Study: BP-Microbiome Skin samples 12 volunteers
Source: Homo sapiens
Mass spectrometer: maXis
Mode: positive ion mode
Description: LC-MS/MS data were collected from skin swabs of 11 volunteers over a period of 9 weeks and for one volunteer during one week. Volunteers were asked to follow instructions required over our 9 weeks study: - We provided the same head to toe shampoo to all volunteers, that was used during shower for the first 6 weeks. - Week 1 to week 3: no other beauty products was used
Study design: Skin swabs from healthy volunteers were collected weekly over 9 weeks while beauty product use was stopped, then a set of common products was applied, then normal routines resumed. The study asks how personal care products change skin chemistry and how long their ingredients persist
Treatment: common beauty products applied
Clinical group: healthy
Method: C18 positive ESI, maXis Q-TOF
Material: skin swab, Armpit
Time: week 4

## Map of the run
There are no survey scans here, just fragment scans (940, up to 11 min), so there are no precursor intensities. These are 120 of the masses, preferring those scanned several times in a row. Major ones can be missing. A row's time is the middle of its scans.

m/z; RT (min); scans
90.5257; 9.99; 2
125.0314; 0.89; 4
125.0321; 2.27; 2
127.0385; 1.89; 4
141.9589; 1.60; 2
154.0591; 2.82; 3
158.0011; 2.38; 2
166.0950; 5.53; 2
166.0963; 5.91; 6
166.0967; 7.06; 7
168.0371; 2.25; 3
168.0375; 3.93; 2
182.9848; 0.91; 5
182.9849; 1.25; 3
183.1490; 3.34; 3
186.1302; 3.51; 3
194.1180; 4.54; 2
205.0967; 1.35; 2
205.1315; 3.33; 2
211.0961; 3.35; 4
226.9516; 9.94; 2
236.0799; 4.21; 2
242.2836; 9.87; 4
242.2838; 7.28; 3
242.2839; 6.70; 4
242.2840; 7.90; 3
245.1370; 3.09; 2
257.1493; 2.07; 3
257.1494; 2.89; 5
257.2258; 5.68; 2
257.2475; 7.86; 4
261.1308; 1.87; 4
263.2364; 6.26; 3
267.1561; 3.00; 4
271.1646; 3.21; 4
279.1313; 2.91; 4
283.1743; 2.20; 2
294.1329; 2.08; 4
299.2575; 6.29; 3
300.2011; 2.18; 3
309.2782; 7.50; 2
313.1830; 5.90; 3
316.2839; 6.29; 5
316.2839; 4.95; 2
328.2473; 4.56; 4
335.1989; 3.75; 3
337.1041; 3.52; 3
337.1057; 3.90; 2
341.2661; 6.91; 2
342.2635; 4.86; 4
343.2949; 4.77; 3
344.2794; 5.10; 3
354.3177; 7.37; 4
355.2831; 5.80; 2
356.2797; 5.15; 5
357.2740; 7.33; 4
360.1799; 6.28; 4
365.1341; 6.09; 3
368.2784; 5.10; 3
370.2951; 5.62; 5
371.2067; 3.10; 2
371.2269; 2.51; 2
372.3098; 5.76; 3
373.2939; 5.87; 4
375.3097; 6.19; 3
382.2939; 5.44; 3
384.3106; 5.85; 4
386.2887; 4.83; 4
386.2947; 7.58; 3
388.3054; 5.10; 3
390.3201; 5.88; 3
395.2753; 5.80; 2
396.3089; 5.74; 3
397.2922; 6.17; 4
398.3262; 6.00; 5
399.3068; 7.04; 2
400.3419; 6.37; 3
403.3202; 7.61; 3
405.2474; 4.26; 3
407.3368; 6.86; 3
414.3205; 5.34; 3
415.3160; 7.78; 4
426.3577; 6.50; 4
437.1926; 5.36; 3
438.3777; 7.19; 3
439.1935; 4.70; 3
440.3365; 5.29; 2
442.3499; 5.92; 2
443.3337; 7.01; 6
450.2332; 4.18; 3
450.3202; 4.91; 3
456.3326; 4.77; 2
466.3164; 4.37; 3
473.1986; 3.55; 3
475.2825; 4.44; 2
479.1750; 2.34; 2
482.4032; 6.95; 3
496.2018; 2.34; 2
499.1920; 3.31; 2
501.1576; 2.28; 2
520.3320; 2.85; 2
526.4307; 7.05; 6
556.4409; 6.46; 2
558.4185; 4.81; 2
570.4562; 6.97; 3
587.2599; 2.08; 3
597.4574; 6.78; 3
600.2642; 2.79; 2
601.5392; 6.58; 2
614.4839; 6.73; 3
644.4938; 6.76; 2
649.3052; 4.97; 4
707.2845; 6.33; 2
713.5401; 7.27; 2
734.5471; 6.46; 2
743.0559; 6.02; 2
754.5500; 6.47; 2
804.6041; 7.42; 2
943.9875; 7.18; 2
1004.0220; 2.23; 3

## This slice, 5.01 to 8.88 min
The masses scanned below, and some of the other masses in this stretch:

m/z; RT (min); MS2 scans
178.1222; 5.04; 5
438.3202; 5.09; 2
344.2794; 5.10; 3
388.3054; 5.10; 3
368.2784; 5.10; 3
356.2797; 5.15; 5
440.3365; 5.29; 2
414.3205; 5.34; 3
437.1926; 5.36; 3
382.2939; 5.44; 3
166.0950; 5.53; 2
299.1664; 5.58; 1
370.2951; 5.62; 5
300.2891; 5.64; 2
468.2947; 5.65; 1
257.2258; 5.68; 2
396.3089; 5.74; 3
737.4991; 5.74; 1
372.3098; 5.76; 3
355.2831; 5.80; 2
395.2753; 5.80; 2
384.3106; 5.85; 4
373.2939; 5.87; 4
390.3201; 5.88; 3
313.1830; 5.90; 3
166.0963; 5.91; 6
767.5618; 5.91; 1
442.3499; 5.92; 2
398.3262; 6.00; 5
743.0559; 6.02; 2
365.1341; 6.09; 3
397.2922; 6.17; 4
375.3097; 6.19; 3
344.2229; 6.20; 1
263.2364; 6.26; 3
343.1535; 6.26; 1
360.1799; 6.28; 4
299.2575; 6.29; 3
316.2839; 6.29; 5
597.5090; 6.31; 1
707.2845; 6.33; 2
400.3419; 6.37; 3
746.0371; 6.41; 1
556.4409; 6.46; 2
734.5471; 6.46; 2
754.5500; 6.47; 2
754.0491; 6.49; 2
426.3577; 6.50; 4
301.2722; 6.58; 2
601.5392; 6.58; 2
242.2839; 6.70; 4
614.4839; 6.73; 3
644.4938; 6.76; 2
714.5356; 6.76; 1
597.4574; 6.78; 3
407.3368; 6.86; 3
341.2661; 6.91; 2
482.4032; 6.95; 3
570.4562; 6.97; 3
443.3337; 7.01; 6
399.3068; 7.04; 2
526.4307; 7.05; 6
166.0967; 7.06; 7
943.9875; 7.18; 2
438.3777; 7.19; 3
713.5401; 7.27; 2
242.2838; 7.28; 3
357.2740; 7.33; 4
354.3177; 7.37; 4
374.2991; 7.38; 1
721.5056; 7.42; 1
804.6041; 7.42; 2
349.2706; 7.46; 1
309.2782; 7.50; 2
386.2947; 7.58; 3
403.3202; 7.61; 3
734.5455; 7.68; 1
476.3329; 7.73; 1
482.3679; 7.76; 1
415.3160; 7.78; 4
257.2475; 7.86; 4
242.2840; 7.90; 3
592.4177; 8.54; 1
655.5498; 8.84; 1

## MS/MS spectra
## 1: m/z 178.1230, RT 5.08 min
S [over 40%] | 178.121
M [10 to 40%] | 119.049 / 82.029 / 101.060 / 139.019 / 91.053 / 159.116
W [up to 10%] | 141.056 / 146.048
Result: C11H16NO+; most likely C11H15NO as [M+H]+. No structure assigned. Confidence 0.87.
Fragment ions: m/z 82.029 C4H4NO+ loss of C7H12 | m/z 91.053 C7H7+ loss of C4H9NO | m/z 119.049 C8H7O+ loss of C3H9N | m/z 178.121 precursor

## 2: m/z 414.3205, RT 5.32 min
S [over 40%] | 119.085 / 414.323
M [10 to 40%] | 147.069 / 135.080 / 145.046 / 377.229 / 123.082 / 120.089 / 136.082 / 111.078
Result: Ion formula probably C23H44NO5+. This spectrum alone may not be enough to confirm it.

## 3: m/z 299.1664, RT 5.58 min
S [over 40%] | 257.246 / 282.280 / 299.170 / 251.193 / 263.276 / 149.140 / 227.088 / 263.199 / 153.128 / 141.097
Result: Small ions: 149.140 C5H17N4O+. Formula: undetermined. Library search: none.

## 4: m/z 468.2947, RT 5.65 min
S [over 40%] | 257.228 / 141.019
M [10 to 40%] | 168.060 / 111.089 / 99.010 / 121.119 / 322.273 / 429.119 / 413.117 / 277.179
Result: Ion formula probably C25H42NO7+.

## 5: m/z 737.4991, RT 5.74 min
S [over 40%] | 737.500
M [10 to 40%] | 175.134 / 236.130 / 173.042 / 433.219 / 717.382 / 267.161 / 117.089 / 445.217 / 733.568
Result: Ion formula probably C36H74NaO13+. This ion alone may not settle the call. Some main peaks are unassigned, so the spectrum may be mixed.

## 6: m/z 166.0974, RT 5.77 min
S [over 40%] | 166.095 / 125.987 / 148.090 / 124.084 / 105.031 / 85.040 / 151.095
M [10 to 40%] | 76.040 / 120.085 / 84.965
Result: Small ions: 85.040 C3H5N2O+. Formula: undetermined. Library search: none.

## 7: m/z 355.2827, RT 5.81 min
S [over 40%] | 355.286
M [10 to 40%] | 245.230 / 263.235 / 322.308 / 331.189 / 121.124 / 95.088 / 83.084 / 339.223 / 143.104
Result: Ion formula probably C21H39O4+. A better scan would help confirm this. Some main peaks are unassigned, so the spectrum may be mixed.

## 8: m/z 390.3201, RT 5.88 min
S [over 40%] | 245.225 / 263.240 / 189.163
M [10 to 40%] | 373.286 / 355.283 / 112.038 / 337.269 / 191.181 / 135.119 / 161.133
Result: Ion formula probably C21H44NO5+.

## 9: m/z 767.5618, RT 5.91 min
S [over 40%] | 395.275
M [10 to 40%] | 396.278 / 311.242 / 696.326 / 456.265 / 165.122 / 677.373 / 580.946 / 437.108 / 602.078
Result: Ion formula probably C42H80NaO10+. This ion alone may not settle the call. Some main peaks are unassigned, so the spectrum may be mixed.

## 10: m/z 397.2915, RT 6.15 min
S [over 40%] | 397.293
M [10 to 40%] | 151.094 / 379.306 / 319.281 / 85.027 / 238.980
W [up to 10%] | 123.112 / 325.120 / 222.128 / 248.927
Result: The ion is C21H42NaO5+. This ion alone may not settle the call.

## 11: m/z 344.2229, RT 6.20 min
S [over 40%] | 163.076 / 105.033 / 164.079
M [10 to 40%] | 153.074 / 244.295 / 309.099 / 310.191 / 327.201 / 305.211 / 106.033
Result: Ion formula probably C21H30NO3+. Some main peaks are unassigned, so the spectrum may be mixed.

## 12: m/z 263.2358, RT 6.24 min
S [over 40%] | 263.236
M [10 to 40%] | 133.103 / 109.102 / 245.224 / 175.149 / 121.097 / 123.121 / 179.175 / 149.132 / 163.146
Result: The ion is C18H31O+.

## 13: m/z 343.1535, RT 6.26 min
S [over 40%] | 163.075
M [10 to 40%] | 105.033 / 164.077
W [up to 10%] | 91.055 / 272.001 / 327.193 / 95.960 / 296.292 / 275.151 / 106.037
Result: [M+H]+ of C20H22O5; probably Di(propylene glycol) dibenzoate, CC(COCC(C)OC(=O)c1ccccc1)OC(=O)c1ccccc1 or a near isomer. A better scan would help confirm this. Confidence 0.70.
Fragment ions: m/z 91.055 C7H7+ | m/z 105.033 C7H5O+ | m/z 163.075 C10H11O2+ loss of C10H12O3
Possible structures for C20H22O5 [M+H]+ (probability): 0.47 Di(propylene glycol) dibenzoate, CC(COCC(C)OC(=O)c1ccccc1)OC(=O)c1ccccc1 | 0.05 2-(2-benzoyloxypropoxy)propyl benzoate, CC(COC(=O)c1ccccc1)OCC(C)OC(=O)c1ccccc1 | 0.05 3-(3-benzoyloxypropoxy)propyl benzoate, O=C(OCCCOCCCOC(=O)c1ccccc1)c1ccccc1 | 0.43 other

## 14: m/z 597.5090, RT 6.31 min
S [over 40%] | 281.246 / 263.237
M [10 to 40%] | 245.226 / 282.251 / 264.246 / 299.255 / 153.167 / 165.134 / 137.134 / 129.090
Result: Ion formula probably C36H69O6+. Confidence 0.57.
Fragment ions: m/z 129.090 C7H13O2+ | m/z 245.226 C18H29+ | m/z 263.237 C18H31O+ | m/z 281.246 C18H33O2+ | m/z 299.255 C18H35O3+

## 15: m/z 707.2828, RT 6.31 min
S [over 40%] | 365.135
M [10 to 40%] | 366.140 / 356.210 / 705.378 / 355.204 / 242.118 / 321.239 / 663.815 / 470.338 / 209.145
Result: Appears at about the same time as scan 13, and together they fit one molecule, C20H22O5, as [M+H]+ there and [2M+Na]+ here. [2M+Na]+ of C20H22O5; best candidate, uncertain: Di(propylene glycol) dibenzoate, CC(COCC(C)OC(=O)c1ccccc1)OC(=O)c1ccccc1. This ion alone may not settle the call. Confidence 0.63.

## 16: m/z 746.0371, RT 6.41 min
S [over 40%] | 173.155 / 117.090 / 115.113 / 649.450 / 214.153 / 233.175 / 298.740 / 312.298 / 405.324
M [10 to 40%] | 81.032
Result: Small ions: 173.155 C10H21O2+, 115.113 C7H15O+. Formula: undetermined. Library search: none.

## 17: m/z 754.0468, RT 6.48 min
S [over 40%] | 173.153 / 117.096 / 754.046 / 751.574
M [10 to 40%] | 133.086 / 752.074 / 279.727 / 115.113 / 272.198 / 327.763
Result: Small ions: 115.113 C7H15O+. Formula: undetermined. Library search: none.

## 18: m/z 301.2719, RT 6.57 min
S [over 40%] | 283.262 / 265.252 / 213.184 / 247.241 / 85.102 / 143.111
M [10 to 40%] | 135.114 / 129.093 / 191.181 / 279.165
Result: Ion formula probably C18H37O3+. Some main peaks are unassigned, so the spectrum may be mixed.

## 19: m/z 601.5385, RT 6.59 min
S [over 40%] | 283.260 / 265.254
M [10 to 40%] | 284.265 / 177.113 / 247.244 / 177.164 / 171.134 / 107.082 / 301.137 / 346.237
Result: Ion formula probably C36H73O6+. Confidence 0.58.
Fragment ions: m/z 177.164 C13H21+ | m/z 247.244 C18H31+ | m/z 265.254 C18H33O+ | m/z 283.260 C18H35O2+

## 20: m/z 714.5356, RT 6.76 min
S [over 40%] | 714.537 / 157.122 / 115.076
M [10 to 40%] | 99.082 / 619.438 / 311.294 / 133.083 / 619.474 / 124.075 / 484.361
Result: Ion formula probably C36H76NO12+. This ion alone may not settle the call. Confidence 0.68.
Fragment ions: m/z 99.082 C6H11O+ | m/z 115.076 C6H11O2+ | m/z 124.075 C7H10NO+ | m/z 157.122 C9H17O2+ | m/z 311.294 C20H39O2+ | m/z 619.438 C33H63O10+ | m/z 619.474 C34H67O9+ | m/z 714.537 precursor

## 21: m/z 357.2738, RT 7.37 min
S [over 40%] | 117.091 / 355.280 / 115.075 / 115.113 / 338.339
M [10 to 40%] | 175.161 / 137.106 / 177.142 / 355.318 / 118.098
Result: Small ions: 118.098 C4H12N3O+. Formula: undetermined. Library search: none.

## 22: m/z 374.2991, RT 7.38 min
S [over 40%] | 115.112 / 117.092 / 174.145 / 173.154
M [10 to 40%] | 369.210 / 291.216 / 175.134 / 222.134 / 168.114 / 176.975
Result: Small ions: 117.092 C6H13O2+. Formula: undetermined. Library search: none.

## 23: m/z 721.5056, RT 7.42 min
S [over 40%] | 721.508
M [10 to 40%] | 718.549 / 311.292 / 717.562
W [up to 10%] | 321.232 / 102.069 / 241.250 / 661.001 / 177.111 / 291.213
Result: Ion formula probably C36H74NaO12+. This ion alone may not settle the call.

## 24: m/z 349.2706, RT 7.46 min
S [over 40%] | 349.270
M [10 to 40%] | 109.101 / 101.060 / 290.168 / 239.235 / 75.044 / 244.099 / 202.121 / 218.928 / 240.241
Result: Small ions: 109.101 C8H13+, 75.044 C3H7O2+. Formula: undetermined. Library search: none.

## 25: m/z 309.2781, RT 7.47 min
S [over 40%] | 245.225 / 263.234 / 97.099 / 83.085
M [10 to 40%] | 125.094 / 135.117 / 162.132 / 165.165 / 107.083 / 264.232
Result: Precursor loses C2H6O to 263.234. Small ions: 135.117 C10H15+, 83.085 C6H11+. Formula: undetermined. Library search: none.

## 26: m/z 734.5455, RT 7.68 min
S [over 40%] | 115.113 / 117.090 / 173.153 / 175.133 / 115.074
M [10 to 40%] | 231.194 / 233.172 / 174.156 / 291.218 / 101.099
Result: Small ions: 115.113 C7H15O+. Formula: undetermined. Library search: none.

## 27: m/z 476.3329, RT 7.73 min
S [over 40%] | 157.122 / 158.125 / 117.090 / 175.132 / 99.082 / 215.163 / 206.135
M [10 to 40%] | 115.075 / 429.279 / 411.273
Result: Small ions: 99.082 C6H11O+. Formula: undetermined. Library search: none.

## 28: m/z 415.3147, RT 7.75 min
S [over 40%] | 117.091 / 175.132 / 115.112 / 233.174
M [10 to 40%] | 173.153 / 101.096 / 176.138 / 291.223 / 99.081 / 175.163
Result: Small ions: 99.081 C6H11O+. Formula: undetermined. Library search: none.

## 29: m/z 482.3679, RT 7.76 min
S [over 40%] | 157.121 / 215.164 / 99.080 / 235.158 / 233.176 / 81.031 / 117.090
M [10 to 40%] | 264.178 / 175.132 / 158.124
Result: Ion formula probably C24H52NO8+. This ion alone may not settle the call. Confidence 0.67.
Fragment ions: m/z 99.080 C6H11O+ | m/z 117.090 C6H13O2+ | m/z 157.121 C9H17O2+ | m/z 175.132 C9H19O3+ | m/z 215.164 C12H23O3+ | m/z 233.176 C12H25O4+ | m/z 264.178 C12H26NO5+

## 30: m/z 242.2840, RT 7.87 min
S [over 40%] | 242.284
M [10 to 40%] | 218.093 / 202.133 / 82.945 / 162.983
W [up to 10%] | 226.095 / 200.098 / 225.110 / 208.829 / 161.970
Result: Ion formula probably C16H36N+.

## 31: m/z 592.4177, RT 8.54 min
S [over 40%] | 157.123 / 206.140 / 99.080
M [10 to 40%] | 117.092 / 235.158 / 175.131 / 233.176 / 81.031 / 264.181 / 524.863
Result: Small ions: 157.123 C9H17O2+. Formula: undetermined. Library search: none.

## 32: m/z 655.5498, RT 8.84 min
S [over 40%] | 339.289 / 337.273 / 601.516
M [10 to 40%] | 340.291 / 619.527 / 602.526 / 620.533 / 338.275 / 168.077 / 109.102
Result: Ion formula probably C39H75O7+. Confidence 0.51.
Fragment ions: m/z 109.102 C8H13+ | m/z 337.273 C21H37O3+ | m/z 339.289 C21H39O3+ | m/z 601.516 C39H69O4+ loss of 3 H2O | m/z 619.527 C39H71O5+ loss of 2 H2O

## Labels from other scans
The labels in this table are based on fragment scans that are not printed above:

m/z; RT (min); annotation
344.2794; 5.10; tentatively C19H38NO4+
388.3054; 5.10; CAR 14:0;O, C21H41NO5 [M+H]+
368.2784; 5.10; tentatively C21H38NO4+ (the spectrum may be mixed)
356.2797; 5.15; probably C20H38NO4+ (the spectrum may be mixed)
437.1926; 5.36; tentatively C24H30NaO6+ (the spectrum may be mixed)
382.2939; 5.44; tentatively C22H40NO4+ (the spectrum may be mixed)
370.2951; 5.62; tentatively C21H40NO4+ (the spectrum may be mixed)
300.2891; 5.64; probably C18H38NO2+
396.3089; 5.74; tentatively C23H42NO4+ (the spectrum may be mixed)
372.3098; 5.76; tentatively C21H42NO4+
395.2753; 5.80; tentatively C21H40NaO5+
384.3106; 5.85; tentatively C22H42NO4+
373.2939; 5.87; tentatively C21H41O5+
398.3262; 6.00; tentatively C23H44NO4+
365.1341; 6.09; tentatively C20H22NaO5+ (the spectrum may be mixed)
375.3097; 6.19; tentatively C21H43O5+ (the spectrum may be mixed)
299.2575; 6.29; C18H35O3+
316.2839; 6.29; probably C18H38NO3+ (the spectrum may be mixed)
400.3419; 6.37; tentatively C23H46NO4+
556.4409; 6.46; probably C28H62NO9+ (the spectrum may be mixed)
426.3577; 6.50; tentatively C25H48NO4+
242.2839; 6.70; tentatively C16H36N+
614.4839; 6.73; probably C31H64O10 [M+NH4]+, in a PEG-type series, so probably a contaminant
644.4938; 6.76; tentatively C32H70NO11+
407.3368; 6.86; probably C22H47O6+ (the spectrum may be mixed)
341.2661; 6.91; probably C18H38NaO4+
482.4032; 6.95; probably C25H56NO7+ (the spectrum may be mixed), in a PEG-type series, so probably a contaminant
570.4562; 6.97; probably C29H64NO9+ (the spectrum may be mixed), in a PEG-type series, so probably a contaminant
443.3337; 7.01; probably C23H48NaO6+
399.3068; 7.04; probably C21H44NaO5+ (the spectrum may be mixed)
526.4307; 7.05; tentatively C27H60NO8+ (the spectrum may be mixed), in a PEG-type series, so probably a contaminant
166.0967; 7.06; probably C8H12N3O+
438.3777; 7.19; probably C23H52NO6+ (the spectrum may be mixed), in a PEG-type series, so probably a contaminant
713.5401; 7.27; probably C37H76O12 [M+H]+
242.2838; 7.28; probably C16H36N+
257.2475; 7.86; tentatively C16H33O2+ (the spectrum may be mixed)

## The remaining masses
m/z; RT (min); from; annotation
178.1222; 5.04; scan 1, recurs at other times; probably C11H15NO [M+H]+ (perhaps background, or a peak's tail)
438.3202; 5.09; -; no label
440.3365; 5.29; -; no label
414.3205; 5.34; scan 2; tentatively C23H44NO5+
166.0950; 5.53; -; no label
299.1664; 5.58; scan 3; no label
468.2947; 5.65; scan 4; tentatively C25H42NO7+
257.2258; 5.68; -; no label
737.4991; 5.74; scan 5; tentatively C36H74NaO13+ (the spectrum may be mixed)
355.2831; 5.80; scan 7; tentatively C21H39O4+ (the spectrum may be mixed)
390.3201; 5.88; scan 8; tentatively C21H44NO5+
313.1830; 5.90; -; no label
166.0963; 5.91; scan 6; no label
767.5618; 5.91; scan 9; tentatively C42H80NaO10+ (the spectrum may be mixed)
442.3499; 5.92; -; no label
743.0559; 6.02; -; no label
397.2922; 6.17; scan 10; probably C21H42NaO5+
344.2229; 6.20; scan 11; tentatively C21H30NO3+ (the spectrum may be mixed)
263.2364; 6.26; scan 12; probably C18H31O+
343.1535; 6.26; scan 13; likely Di(propylene glycol) dibenzoate or an isomer, C20H22O5 [M+H]+, usually a lab contaminant
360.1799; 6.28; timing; probably [M+NH4]+ of the molecule that gives 343.1535 (likely Di(propylene glycol) dibenzoate or an isomer), usually a lab contaminant
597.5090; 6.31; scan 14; tentatively C36H69O6+
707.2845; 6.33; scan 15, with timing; probably [2M+Na]+ of the molecule that gives 343.1535 (likely Di(propylene glycol) dibenzoate or an isomer), usually a lab contaminant
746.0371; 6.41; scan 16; no label
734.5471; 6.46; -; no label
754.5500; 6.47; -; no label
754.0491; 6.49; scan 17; no label
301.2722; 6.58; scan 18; tentatively C18H37O3+ (the spectrum may be mixed)
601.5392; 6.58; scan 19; tentatively C36H73O6+
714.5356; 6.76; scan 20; tentatively C36H76NO12+
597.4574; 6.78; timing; probably [M+H]+ of the molecule that gives 614.4839 (C31H64O10), in a PEG-type series, so probably a contaminant
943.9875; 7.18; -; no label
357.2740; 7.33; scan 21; no label
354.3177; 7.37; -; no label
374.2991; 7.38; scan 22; no label
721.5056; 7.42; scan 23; tentatively C36H74NaO12+
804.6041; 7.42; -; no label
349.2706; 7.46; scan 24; no label
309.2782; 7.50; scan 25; no label
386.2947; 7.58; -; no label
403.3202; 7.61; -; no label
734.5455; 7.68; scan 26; no label
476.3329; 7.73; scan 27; no label
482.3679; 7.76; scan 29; tentatively C24H52NO8+
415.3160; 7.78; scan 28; no label
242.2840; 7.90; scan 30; tentatively C16H36N+
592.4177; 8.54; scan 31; no label
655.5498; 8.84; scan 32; tentatively C39H75O7+

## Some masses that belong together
- At 6.26 min, 3 masses probably come from one molecule, likely Di(propylene glycol) dibenzoate or an isomer (C20H22O5), usually a lab contaminant: 343.1535 [M+H]+, 360.1799 [M+NH4]+ and 707.2845 [2M+Na]+.
- At 6.73 min, 2 masses probably come from one molecule, C31H64O10, in a PEG-type series, so probably a contaminant: 614.4839 [M+NH4]+ and 597.4574 [M+H]+.